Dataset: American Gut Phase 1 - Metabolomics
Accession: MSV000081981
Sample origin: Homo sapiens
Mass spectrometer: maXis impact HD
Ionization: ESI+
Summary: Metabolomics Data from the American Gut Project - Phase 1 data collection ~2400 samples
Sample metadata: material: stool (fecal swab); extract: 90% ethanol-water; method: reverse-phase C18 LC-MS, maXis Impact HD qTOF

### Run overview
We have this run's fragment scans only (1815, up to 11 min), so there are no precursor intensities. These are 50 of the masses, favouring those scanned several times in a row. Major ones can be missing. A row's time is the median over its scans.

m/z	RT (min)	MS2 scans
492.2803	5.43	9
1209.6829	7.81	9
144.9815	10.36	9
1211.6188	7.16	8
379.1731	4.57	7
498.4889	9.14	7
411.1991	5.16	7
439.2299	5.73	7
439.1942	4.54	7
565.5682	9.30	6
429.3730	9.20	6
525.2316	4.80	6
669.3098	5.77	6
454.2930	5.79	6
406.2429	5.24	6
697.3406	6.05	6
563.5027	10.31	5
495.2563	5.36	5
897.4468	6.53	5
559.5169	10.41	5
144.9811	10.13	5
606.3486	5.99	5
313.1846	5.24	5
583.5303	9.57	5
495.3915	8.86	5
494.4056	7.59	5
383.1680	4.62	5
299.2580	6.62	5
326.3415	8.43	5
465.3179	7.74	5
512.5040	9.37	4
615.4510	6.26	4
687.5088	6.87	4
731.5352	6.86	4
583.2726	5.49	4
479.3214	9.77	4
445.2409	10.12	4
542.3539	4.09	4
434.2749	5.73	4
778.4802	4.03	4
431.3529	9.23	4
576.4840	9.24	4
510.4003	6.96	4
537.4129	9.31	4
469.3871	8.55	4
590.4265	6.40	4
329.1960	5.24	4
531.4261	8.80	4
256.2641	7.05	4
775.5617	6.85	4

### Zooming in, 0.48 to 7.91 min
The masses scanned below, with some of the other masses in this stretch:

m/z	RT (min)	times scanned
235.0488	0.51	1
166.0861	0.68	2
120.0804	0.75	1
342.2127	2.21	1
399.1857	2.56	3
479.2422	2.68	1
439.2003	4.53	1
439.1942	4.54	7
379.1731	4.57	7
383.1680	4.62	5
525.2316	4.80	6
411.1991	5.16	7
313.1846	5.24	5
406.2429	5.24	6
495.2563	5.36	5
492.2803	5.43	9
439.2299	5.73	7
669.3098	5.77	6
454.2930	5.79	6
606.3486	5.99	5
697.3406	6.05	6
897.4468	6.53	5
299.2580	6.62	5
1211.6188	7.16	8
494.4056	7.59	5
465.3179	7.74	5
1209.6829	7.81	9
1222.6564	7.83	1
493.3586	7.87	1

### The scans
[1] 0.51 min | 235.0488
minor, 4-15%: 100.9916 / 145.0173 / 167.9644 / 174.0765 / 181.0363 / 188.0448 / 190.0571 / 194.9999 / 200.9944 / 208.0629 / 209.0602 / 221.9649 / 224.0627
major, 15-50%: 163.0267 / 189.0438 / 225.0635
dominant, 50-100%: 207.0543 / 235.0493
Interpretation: Reads as metal adduct ion. A better scan would help confirm this.

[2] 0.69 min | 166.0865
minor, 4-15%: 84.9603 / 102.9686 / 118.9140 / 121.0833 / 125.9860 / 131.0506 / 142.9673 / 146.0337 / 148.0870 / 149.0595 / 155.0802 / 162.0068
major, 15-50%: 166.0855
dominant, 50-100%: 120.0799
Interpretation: Losses from the precursor: NH3 to 149.0595, CH2O2 to 120.0799. Phenylalanine, NC(Cc1ccccc1)C(=O)O; C9H11NO2, [M+H]+. No standard was run. Likely class: Carboxylic acids and derivatives. A better scan would help confirm this.
Structure candidates for C9H11NO2 [M+H]+, most likely first:
Phenylalanine, NC(Cc1ccccc1)C(=O)O, p=0.91
other, p=0.09

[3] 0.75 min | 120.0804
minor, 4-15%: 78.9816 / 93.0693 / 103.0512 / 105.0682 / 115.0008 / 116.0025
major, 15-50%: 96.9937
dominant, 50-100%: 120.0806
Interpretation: Losses from the precursor: HCN to 93.0693. Best ion formula, uncertain: C8H10N+. A better scan would help confirm this.

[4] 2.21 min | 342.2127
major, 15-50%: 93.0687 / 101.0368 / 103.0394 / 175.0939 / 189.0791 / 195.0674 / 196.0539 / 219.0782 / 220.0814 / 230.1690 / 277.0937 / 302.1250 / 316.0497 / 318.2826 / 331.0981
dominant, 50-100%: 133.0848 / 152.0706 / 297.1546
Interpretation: Losses from the precursor: C2H7N to 297.1546. Fragments with one fitting formula: 103.0394 C4H7O3+. No confident formula. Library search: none.

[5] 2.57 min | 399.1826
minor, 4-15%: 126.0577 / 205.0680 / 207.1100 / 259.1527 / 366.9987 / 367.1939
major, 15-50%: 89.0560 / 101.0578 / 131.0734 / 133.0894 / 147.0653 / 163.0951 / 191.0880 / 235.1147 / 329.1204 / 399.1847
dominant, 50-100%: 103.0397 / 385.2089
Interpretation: Fragments with one fitting formula: 103.0397 C4H7O3+. No confident formula. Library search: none.

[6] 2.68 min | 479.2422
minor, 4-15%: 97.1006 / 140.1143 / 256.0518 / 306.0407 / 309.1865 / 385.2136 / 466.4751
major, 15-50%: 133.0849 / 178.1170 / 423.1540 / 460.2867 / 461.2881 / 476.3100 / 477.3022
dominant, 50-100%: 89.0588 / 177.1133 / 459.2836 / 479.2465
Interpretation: Fragments with one fitting formula: 97.1006 C7H13+, 89.0588 C4H9O2+. No confident formula. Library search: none.

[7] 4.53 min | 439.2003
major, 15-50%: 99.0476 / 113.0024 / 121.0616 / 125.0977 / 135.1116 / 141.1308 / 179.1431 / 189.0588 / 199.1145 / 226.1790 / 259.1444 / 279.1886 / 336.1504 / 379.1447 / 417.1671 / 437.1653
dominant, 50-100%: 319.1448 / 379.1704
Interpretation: Fragments with one fitting formula: 135.1116 C5H15N2O2+. No confident formula. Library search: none.

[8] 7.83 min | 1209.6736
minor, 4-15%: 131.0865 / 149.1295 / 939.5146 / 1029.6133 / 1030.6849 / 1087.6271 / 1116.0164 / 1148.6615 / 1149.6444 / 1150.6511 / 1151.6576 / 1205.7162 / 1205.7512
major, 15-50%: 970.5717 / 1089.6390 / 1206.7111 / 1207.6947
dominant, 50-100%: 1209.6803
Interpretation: Losses from the precursor: C6H12O6 to 1029.6133. No confident formula. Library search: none.

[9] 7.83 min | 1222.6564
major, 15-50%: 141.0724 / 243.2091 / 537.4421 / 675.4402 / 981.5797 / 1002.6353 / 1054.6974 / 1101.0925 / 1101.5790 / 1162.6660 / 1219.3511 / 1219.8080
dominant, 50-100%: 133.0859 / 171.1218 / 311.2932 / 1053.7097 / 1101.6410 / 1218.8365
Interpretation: Assigned ions: 1101.6410 C53H97O23+, 1101.5790 C55H89O22+, 311.2932 C20H39O2+. Best ion formula, uncertain: C59H100NO25+.

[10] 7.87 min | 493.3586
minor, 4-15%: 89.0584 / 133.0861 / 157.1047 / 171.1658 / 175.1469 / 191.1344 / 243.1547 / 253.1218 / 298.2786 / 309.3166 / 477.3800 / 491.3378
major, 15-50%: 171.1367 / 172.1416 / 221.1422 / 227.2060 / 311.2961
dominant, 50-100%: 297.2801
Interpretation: No confident formula. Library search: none.

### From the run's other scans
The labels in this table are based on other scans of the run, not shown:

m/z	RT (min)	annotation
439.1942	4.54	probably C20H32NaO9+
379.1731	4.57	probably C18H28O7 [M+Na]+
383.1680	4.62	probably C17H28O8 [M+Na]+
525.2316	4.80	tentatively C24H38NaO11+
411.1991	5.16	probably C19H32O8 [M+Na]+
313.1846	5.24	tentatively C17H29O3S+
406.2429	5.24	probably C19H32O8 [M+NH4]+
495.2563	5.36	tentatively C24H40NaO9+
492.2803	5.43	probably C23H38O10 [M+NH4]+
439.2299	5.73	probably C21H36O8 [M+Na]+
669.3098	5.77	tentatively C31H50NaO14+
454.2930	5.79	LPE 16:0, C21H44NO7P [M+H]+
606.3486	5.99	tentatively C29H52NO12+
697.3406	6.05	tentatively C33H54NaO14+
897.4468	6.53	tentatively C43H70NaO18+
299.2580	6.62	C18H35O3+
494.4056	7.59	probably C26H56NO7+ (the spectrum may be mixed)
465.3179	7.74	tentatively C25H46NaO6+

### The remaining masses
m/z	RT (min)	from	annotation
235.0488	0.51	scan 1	probably a metal adduct ion
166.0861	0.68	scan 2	likely Phenylalanine, C9H11NO2 [M+H]+
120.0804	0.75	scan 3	tentatively C8H10N+
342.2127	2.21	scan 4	unknown
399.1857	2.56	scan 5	unknown
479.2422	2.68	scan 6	unknown
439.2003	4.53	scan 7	unknown
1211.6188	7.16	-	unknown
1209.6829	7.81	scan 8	unknown
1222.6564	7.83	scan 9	tentatively C59H100NO25+
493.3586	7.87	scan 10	unknown